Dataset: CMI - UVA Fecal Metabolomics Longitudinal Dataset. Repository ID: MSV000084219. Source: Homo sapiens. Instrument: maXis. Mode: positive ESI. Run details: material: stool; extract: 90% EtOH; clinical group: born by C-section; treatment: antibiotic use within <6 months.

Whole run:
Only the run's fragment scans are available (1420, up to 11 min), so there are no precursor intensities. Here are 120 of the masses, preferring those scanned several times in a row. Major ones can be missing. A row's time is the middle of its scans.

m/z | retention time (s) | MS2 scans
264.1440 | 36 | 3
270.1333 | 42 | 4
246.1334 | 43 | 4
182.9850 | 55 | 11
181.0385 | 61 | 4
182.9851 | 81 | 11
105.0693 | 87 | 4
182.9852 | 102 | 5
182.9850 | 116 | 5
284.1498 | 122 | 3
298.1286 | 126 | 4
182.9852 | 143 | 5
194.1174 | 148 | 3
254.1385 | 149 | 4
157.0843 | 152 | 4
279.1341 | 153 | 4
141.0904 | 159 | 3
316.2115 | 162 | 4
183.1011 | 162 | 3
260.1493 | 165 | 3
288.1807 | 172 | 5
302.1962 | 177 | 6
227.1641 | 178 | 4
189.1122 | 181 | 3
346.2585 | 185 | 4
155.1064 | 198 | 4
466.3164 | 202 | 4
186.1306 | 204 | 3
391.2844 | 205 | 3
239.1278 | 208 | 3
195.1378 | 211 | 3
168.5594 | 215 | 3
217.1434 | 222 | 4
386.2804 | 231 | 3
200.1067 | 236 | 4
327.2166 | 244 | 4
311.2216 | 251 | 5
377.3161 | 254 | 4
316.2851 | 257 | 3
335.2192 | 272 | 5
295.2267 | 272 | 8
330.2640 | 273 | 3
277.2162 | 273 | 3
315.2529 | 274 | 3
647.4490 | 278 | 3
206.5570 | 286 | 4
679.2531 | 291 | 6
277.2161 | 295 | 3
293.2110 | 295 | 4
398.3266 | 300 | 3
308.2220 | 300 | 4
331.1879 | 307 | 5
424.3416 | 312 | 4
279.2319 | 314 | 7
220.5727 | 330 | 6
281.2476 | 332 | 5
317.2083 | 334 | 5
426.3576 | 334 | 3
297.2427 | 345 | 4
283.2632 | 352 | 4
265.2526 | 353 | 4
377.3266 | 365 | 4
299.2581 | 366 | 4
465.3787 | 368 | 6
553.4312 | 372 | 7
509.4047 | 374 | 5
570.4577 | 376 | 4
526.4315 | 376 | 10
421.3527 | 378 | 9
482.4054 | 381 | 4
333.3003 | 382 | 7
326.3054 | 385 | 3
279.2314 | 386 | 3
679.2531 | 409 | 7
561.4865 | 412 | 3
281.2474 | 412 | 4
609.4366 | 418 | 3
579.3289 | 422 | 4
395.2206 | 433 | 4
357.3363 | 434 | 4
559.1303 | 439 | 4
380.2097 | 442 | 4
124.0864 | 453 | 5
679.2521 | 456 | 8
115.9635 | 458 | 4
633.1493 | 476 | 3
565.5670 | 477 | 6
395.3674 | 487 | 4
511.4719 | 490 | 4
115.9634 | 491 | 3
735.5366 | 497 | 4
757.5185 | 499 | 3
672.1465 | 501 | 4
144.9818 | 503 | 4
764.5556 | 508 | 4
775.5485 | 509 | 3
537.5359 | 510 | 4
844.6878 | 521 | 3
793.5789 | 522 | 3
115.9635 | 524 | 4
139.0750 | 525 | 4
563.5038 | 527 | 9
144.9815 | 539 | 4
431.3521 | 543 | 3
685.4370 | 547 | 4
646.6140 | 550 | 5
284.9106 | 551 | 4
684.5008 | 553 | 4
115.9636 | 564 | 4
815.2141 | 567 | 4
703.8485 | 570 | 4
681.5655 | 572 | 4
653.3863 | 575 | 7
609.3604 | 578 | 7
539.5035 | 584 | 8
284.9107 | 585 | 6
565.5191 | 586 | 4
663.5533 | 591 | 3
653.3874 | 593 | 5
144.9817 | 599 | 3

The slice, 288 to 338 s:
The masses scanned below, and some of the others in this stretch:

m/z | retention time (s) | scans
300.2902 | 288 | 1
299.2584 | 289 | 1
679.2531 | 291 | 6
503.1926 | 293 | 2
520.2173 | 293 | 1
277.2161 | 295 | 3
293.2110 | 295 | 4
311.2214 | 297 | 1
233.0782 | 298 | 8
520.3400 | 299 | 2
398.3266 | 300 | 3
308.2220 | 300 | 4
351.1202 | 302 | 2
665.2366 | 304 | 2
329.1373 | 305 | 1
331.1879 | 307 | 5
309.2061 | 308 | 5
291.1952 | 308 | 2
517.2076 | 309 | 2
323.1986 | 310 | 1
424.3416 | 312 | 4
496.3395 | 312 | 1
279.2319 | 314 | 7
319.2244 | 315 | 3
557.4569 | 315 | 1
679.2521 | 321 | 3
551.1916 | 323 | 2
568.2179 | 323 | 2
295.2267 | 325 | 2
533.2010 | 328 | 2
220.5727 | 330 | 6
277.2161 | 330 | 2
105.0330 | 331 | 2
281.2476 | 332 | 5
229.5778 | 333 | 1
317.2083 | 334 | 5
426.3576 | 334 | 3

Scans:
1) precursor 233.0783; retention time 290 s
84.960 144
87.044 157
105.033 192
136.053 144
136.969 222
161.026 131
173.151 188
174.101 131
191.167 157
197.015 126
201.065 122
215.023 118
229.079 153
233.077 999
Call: Ion formula probably C11H14NaO4+. A better scan would help confirm this.

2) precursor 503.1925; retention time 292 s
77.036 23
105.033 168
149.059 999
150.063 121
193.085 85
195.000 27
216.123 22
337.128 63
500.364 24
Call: Likely formula C26H30O10 ([M+H]+, ion C26H31O10+).
Assigned peaks:
- m/z 105.033 C7H5O+
- m/z 149.059 C9H9O2+
- m/z 193.085 C11H13O3+
- m/z 337.128 C17H21O7+
Ranked candidates for C26H30O10 [M+H]+:
- O=C(CCC(=O)OCCOCCOC(=O)c1ccccc1)OCCOCCOC(=O)c1ccccc1 (in silico): 22%
- not listed: 78%

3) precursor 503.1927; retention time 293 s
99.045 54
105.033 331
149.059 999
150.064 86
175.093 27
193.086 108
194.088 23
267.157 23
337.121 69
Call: Likely formula C26H30O10 ([M+H]+, ion C26H31O10+).
Assigned peaks:
- m/z 99.045 C5H7O2+
- m/z 105.033 C7H5O+
- m/z 149.059 C9H9O2+
- m/z 193.086 C11H13O3+
- m/z 337.121 C24H17O2+
Ranked candidates for C26H30O10 [M+H]+:
- O=C(CCC(=O)OCCOCCOC(=O)c1ccccc1)OCCOCCOC(=O)c1ccccc1 (in silico): 22%
- not listed: 78%

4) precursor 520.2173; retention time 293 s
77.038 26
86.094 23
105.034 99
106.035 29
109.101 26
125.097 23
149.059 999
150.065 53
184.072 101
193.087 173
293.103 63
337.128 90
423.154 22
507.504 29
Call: Appears at about the same time as scan 2, and together they fit one molecule, C26H30O10, as [M+H]+ there and [M+NH4]+ here. The ion is then C26H34NO10+.
Assigned peaks:
- m/z 105.034 C7H5O+
- m/z 149.059 C9H9O2+
- m/z 193.087 C14H11N+•
- m/z 337.128 C17H21O7+
Ranked candidates for C26H30O10 [M+NH4]+:
- O=C(CCC(=O)OCCOCCOC(=O)c1ccccc1)OCCOCCOC(=O)c1ccccc1 (in silico): 23%
- not listed: 77%

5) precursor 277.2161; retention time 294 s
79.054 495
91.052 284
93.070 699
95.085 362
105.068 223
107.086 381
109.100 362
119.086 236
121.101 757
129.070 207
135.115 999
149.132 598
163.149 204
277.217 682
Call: The ion is C18H29O2+.
Assigned peaks:
- m/z 79.054 C6H7+
- m/z 93.070 C7H9+
- m/z 95.085 C7H11+
- m/z 107.086 C8H11+
- m/z 109.100 C8H13+
- m/z 119.086 C9H11+
- m/z 121.101 C9H13+
- m/z 129.070 C10H9+
- m/z 135.115 C10H15+
- m/z 149.132 C11H17+
- m/z 277.217 C18H29O2+ (precursor)

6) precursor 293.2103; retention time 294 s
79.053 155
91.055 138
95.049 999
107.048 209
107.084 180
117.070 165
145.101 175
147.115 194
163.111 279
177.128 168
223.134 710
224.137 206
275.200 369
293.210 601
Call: The ion is C18H29O3+.
Assigned peaks:
- m/z 91.055 C7H7+
- m/z 95.049 C6H7O+
- m/z 107.048 C7H7O+
- m/z 107.084 C8H11+
- m/z 117.070 C9H9+
- m/z 145.101 C11H13+
- m/z 163.111 C11H15O+
- m/z 275.200 C18H27O2+ (H2O lost)
- m/z 293.210 C18H29O3+ (precursor)
Ranked candidates for C18H28O3 [M+H]+:
- FA 18:4+1O, CCC=CCC1C(=O)C=CC1CCCCCCCC(=O)O: 7%
- 10-OPDA, CCC=CCC1C=CC(=O)C1CCCCCCCC(=O)O: 4%
- 8-[5-[(E)-hex-1-enyl]furan-2-yl]octanoic acid, CCCCC=Cc1ccc(CCCCCCCC(=O)O)o1: 4%
- not listed: 85%

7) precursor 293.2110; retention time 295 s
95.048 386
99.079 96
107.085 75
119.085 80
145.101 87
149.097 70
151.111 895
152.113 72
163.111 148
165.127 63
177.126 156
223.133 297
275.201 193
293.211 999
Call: The ion is C18H29O3+.
Assigned peaks:
- m/z 95.048 C6H7O+
- m/z 99.079 C6H11O+
- m/z 107.085 C8H11+
- m/z 119.085 C9H11+
- m/z 145.101 C11H13+
- m/z 151.111 C10H15O+
- m/z 163.111 C11H15O+
- m/z 165.127 C11H17O+
- m/z 177.126 C12H17O+
- m/z 223.133 C13H19O3+ (C5H10 lost)
- m/z 293.211 C18H29O3+ (precursor)

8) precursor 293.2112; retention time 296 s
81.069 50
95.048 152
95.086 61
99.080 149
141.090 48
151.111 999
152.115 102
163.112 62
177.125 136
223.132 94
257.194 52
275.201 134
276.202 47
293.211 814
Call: The ion is C18H29O3+.
Assigned peaks:
- m/z 81.069 C6H9+
- m/z 95.048 C6H7O+
- m/z 95.086 C7H11+
- m/z 99.080 C6H11O+
- m/z 141.090 C8H13O2+
- m/z 151.111 C10H15O+
- m/z 163.112 C11H15O+
- m/z 223.132 C13H19O3+ (C5H10 lost)
- m/z 275.201 C18H27O2+ (H2O lost)
- m/z 293.211 C18H29O3+ (precursor)

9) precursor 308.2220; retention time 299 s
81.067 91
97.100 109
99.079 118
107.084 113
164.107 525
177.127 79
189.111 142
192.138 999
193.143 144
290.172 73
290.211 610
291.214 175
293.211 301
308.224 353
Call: Likely formula C18H29NO3 ([M+H]+, ion C18H30NO3+).
Assigned peaks:
- m/z 97.100 C7H13+
- m/z 99.079 C6H11O+
- m/z 107.084 C8H11+
- m/z 164.107 C10H14NO+
- m/z 177.127 C12H17O+
- m/z 192.138 C12H18NO+
- m/z 290.211 C18H28NO2+ (H2O lost)
- m/z 308.224 C18H30NO3+ (precursor)
Ranked candidates for C18H29NO3 [M+H]+:
- CCCCCc1ccc(C(=O)CCCCCCCC(=O)O)[nH]1 (in silico): 15%
- not listed: 85%

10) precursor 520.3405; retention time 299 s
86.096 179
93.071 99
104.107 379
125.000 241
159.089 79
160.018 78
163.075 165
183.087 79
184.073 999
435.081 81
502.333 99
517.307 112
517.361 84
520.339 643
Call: Fragments are those of a lysophosphatidylcholine. Mass fits LPC 18:2, C26H50NO7P, as [M+H]+. Double-bond position and branching are not determined.
Assigned peaks:
- m/z 86.096 C5H12N+
- m/z 104.107 C5H14NO+
- m/z 125.000 C2H6O4P+
- m/z 163.075 C10H11O2+
- m/z 184.073 C5H15NO4P+
- m/z 520.339 C26H51NO7P+ (precursor)

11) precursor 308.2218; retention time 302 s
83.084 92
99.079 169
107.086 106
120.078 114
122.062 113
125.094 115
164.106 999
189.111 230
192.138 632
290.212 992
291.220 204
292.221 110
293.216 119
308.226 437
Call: Likely formula C18H29NO3 ([M+H]+, ion C18H30NO3+).
Assigned peaks:
- m/z 83.084 C6H11+
- m/z 164.106 C10H14NO+
- m/z 192.138 C12H18NO+
- m/z 290.212 C18H28NO2+ (H2O lost)
- m/z 291.220 C18H29NO2+•
Ranked candidates for C18H29NO3 [M+H]+:
- CCCCCc1ccc(C(=O)CCCCCCCC(=O)O)[nH]1 (in silico): 7%
- 12-(4-hydroxyanilino)dodecanoic acid, O=C(O)CCCCCCCCCCCNc1ccc(O)cc1: 3%
- not listed: 90%

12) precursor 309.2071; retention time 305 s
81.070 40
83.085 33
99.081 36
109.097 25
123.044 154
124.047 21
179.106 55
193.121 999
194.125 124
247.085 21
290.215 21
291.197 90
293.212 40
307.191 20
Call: The ion is C18H29O4+.
Assigned peaks:
- m/z 81.070 C6H9+
- m/z 123.044 C7H7O2+
- m/z 179.106 C11H15O2+
- m/z 193.121 C12H17O2+

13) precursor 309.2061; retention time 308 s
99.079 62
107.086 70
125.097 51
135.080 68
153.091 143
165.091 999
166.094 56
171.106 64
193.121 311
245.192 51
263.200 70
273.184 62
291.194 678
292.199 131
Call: The ion is C18H29O4+.
Assigned peaks:
- m/z 107.086 C8H11+
- m/z 135.080 C9H11O+
- m/z 153.091 C9H13O2+
- m/z 165.091 C10H13O2+
- m/z 193.121 C12H17O2+
- m/z 263.200 C17H27O2+ (CH2O2 lost)
- m/z 273.184 C18H25O2+ (2 H2O lost)
- m/z 291.194 C18H27O3+ (H2O lost)

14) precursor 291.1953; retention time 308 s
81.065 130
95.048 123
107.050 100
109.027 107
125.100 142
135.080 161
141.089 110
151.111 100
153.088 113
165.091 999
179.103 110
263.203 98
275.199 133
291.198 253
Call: The ion is C18H27O3+.
Assigned peaks:
- m/z 95.048 C6H7O+
- m/z 135.080 C9H11O+
- m/z 151.111 C10H15O+
- m/z 165.091 C10H13O2+
- m/z 291.198 C18H27O3+ (precursor)

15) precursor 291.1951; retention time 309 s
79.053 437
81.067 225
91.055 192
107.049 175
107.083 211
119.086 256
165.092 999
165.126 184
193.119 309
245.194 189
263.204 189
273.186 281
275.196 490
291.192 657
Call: Low-mass fragments fit 119.086 C9H11+, 107.049 C7H7O+.

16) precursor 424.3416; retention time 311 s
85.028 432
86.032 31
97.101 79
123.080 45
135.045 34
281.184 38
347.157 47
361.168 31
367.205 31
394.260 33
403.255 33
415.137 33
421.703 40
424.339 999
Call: The ion is C25H46NO4+. Likely class: Fatty Acyls.
Assigned peaks:
- m/z 85.028 C4H5O2+
- m/z 97.101 C7H13+
- m/z 123.080 C8H11O+
- m/z 424.339 C25H46NO4+ (precursor)

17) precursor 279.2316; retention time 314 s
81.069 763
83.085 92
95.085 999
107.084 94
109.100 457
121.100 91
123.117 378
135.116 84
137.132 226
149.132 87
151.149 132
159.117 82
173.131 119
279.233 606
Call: C18H30O2, seen as [M+H]+: FA 18:3. The chain is known only by its carbons and double bonds. Class: fatty acid.
Assigned peaks:
- m/z 81.069 C6H9+
- m/z 83.085 C6H11+
- m/z 95.085 C7H11+
- m/z 107.084 C8H11+
- m/z 109.100 C8H13+
- m/z 121.100 C9H13+
- m/z 123.117 C9H15+
- m/z 135.116 C10H15+
- m/z 137.132 C10H17+
- m/z 149.132 C11H17+
- m/z 151.149 C11H19+
- m/z 279.233 C18H31O2+ (precursor)

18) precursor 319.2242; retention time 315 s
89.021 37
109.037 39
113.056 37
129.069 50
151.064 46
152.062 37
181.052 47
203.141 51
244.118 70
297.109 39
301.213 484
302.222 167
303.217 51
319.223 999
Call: Ion formula probably C18H32NaO3+.
Assigned peaks:
- m/z 129.069 C10H9+
- m/z 203.141 C12H20NaO+
- m/z 301.213 C18H30NaO2+ (H2O lost)
- m/z 319.223 C18H32NaO3+ (precursor)

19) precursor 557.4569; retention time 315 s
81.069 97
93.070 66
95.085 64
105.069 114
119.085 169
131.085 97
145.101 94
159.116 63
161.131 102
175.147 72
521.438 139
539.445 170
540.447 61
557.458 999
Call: Comes out with scan 17, and together they fit one molecule, C18H30O2, as [M+H]+ there and [2M+H]+ here. So this ion is probably C36H61O4+.
Assigned peaks:
- m/z 81.069 C6H9+
- m/z 93.070 C7H9+
- m/z 95.085 C7H11+
- m/z 105.069 C8H9+
- m/z 119.085 C9H11+
- m/z 131.085 C10H11+
- m/z 145.101 C11H13+
- m/z 159.116 C12H15+
- m/z 161.131 C12H17+
- m/z 175.147 C13H19+
- m/z 539.445 C36H59O3+ (H2O lost)
- m/z 557.458 C36H61O4+ (precursor)

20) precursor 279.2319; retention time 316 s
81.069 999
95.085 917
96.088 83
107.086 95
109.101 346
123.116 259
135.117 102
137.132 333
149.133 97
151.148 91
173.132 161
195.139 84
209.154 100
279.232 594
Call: FA 18:3, C18H30O2, [M+H]+ (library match). Double-bond position and branching are not determined. Class: fatty acid.
Assigned peaks:
- m/z 81.069 C6H9+
- m/z 95.085 C7H11+
- m/z 107.086 C8H11+
- m/z 109.101 C8H13+
- m/z 123.116 C9H15+
- m/z 135.117 C10H15+
- m/z 137.132 C10H17+
- m/z 151.148 C11H19+
- m/z 209.154 C13H21O2+ (C5H10 lost)
- m/z 279.232 C18H31O2+ (precursor)

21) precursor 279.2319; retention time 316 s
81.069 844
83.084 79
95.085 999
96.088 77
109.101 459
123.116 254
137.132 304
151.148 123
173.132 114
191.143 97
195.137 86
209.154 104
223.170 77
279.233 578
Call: FA 18:3, C18H30O2, [M+H]+ (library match). The chain is known only by its carbons and double bonds. Compound class: fatty acid.
Assigned peaks:
- m/z 81.069 C6H9+
- m/z 83.084 C6H11+
- m/z 95.085 C7H11+
- m/z 109.101 C8H13+
- m/z 123.116 C9H15+
- m/z 137.132 C10H17+
- m/z 151.148 C11H19+
- m/z 191.143 C13H19O+ (C5H12O lost)
- m/z 195.137 C12H19O2+ (C6H12 lost)
- m/z 209.154 C13H21O2+ (C5H10 lost)
- m/z 223.170 C14H23O2+ (C4H8 lost)
- m/z 279.233 C18H31O2+ (precursor)

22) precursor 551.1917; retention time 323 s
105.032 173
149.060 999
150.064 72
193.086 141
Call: The ion is C30H31O10+. Likely class: Benzene and substituted derivatives.
Assigned peaks:
- m/z 105.032 C7H5O+
- m/z 149.060 C9H9O2+
- m/z 193.086 C11H13O3+

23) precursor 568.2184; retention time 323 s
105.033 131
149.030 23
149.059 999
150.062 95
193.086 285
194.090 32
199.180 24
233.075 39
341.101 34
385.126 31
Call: Likely formula C30H30O10 ([M+NH4]+, ion C30H34NO10+).
Assigned peaks:
- m/z 105.033 C7H5O+
- m/z 149.059 C9H9O2+
- m/z 193.086 C11H13O3+
Ranked candidates for C30H30O10 [M+NH4]+:
- O=C(OCCOCCOC(=O)c1ccccc1C(=O)OCCOCCOC(=O)c1ccccc1)c1ccccc1 (in silico): 19%
- not listed: 81%

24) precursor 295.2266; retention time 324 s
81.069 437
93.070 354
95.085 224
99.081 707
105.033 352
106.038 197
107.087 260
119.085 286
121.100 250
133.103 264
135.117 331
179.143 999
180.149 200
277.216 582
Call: Likely formula C18H30O3 ([M+H]+, ion C18H31O3+).
Assigned peaks:
- m/z 81.069 C6H9+
- m/z 93.070 C7H9+
- m/z 95.085 C7H11+
- m/z 99.081 C6H11O+
- m/z 105.033 C7H5O+
- m/z 119.085 C9H11+
- m/z 121.100 C9H13+
- m/z 135.117 C10H15+
- m/z 179.143 C12H19O+
- m/z 277.216 C18H29O2+ (H2O lost)

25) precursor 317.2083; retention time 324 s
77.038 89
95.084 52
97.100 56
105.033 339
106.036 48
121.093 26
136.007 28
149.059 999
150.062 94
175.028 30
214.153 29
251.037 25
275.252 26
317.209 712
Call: The ion is C18H30NaO3+. Another ion of the same compound would help confirm this.
Assigned peaks:
- m/z 77.038 C6H5+
- m/z 97.100 C7H13+
- m/z 105.033 C7H5O+
- m/z 149.059 C9H9O2+
- m/z 317.209 C18H30NaO3+ (precursor)

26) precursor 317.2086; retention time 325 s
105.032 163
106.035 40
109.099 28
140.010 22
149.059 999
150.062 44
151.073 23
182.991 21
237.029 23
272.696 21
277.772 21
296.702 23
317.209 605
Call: The ion is C18H30NaO3+. Another ion of the same compound would help confirm this.
Assigned peaks:
- m/z 149.059 C9H9O2+
- m/z 317.209 C18H30NaO3+ (precursor)

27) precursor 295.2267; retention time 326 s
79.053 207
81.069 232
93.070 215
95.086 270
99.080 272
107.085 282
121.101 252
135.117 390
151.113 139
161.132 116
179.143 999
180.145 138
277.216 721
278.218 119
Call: [M+H]+ of C18H30O3. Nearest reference: FA 18:3;O; the fit is partial. Class: fatty acid.
Assigned peaks:
- m/z 79.053 C6H7+
- m/z 81.069 C6H9+
- m/z 93.070 C7H9+
- m/z 95.086 C7H11+
- m/z 99.080 C6H11O+
- m/z 107.085 C8H11+
- m/z 121.101 C9H13+
- m/z 135.117 C10H15+
- m/z 161.132 C12H17+
- m/z 179.143 C12H19O+
- m/z 277.216 C18H29O2+ (H2O lost)

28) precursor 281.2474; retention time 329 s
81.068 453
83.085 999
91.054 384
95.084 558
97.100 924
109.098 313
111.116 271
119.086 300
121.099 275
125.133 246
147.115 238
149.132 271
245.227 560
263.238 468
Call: The ion is C18H33O2+. Likely class: Fatty Acyls.
Assigned peaks:
- m/z 83.085 C6H11+
- m/z 91.054 C7H7+
- m/z 95.084 C7H11+
- m/z 97.100 C7H13+
- m/z 111.116 C8H15+
- m/z 119.086 C9H11+
- m/z 125.133 C9H17+
- m/z 149.132 C11H17+
- m/z 245.227 C18H29+ (2 H2O lost)

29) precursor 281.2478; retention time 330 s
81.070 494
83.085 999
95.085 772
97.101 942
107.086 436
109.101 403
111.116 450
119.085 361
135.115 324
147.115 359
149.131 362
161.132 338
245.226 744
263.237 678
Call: The ion is C18H33O2+. Likely class: Fatty Acyls.
Assigned peaks:
- m/z 81.070 C6H9+
- m/z 83.085 C6H11+
- m/z 95.085 C7H11+
- m/z 97.101 C7H13+
- m/z 107.086 C8H11+
- m/z 109.101 C8H13+
- m/z 111.116 C8H15+
- m/z 119.085 C9H11+
- m/z 135.115 C10H15+
- m/z 147.115 C11H15+
- m/z 245.226 C18H29+ (2 H2O lost)
- m/z 263.237 C18H31O+ (H2O lost)

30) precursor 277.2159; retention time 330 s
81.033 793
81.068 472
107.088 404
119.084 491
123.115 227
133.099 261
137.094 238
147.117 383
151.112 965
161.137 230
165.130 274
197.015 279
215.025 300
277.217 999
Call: Ion formula probably C18H29O2+. Another ion of the same compound would help confirm this. Much of the strong signal is not assigned to this ion.

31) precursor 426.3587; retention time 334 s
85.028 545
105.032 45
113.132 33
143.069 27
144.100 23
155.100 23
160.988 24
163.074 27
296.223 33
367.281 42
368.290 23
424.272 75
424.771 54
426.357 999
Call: The ion is C25H48NO4+. Likely class: Fatty Acyls.
Assigned peaks:
- m/z 85.028 C4H5O2+
- m/z 105.032 C7H5O+
- m/z 113.132 C8H17+
- m/z 143.069 C7H11O3+
- m/z 163.074 C10H11O2+
- m/z 296.223 C17H30NO3+
- m/z 367.281 C22H39O4+ (C3H9N lost)
- m/z 426.357 C25H48NO4+ (precursor)

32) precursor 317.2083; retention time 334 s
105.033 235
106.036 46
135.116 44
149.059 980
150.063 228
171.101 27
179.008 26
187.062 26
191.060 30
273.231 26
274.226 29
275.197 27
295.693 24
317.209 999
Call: The ion is C18H30NaO3+. Another ion of the same compound would help confirm this.
Assigned peaks:
- m/z 105.033 C7H5O+
- m/z 135.116 C10H15+
- m/z 149.059 C9H9O2+
- m/z 317.209 C18H30NaO3+ (precursor)

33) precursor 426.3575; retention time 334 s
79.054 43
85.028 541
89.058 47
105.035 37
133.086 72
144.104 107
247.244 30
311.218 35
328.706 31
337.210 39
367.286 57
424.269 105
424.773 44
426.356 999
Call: The ion is C25H48NO4+. Likely class: Fatty Acyls.
Assigned peaks:
- m/z 79.054 C6H7+
- m/z 85.028 C4H5O2+
- m/z 311.218 C18H31O4+
- m/z 426.356 C25H48NO4+ (precursor)

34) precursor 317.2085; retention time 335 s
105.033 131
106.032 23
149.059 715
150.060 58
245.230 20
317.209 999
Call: The ion is C18H30NaO3+. Another ion of the same compound would help confirm this.
Assigned peaks:
- m/z 105.033 C7H5O+
- m/z 149.059 C9H9O2+
- m/z 317.209 C18H30NaO3+ (precursor)

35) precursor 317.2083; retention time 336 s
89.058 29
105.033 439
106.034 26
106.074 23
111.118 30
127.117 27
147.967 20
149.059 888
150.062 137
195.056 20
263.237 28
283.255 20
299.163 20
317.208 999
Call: The ion is C18H30NaO3+. Another ion of the same compound would help confirm this.
Assigned peaks:
- m/z 105.033 C7H5O+
- m/z 149.059 C9H9O2+
- m/z 317.208 C18H30NaO3+ (precursor)

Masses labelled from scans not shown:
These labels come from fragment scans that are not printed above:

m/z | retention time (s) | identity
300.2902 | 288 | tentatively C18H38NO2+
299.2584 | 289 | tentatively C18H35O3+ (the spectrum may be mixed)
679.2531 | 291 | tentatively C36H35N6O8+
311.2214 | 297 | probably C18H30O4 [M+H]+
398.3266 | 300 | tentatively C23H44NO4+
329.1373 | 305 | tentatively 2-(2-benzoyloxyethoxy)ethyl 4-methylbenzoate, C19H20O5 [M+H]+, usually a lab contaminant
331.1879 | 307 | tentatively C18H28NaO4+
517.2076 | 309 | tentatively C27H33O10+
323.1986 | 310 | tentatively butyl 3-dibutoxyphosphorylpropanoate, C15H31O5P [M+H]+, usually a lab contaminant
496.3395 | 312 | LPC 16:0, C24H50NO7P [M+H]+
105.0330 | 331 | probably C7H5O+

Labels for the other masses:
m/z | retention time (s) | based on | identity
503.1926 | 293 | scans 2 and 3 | probably C26H30O10 [M+H]+
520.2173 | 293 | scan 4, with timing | probably [M+NH4]+ of the molecule that gives 503.1926 (C26H30O10)
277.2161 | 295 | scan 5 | C18H29O2+
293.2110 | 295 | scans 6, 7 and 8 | C18H29O3+
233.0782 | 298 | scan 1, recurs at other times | tentatively C11H14NaO4+ (perhaps background, or a peak's tail)
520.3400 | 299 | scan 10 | LPC 18:2, C26H50NO7P [M+H]+
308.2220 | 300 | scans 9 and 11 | probably C18H29NO3 [M+H]+
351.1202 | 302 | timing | probably [M+Na]+ of the molecule that gives 329.1373 (tentatively 2-(2-benzoyloxyethoxy)ethyl 4-methylbenzoate), usually a lab contaminant
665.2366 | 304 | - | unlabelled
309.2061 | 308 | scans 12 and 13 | C18H29O4+
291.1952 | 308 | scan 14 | C18H27O3+
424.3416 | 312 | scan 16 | C25H46NO4+
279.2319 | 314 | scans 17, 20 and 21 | putatively FA 18:3, C18H30O2 [M+H]+
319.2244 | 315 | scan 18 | tentatively C18H32NaO3+
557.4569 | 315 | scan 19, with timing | probably [2M+H]+ of the molecule that gives 279.2319 (putatively FA 18:3)
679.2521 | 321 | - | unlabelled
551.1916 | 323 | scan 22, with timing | probably [M+H]+ of the molecule that gives 568.2179 (C30H30O10)
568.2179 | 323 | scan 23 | probably C30H30O10 [M+NH4]+
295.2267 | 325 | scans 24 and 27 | tentatively FA 18:3;O or an isomer, C18H30O3 [M+H]+
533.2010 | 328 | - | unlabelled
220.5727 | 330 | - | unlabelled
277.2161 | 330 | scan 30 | tentatively C18H29O2+ (the spectrum may be mixed)
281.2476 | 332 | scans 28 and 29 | C18H33O2+
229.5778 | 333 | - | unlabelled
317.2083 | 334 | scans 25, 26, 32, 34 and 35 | probably C18H30NaO3+
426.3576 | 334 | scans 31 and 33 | C25H48NO4+

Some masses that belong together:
- At 293 s, 2 masses probably come from one molecule, C26H30O10: 503.1926 [M+H]+ and 520.2173 [M+NH4]+.
- At 305 s, 2 masses probably come from one molecule, tentatively 2-(2-benzoyloxyethoxy)ethyl 4-methylbenzoate (C19H20O5), usually a lab contaminant: 329.1373 [M+H]+ and 351.1202 [M+Na]+.
- At 314 s, 2 masses probably come from one molecule, putatively FA 18:3 (C18H30O2): 279.2319 [M+H]+ and 557.4569 [2M+H]+.
- At 323 s, 2 masses probably come from one molecule, C30H30O10: 568.2179 [M+NH4]+ and 551.1916 [M+H]+.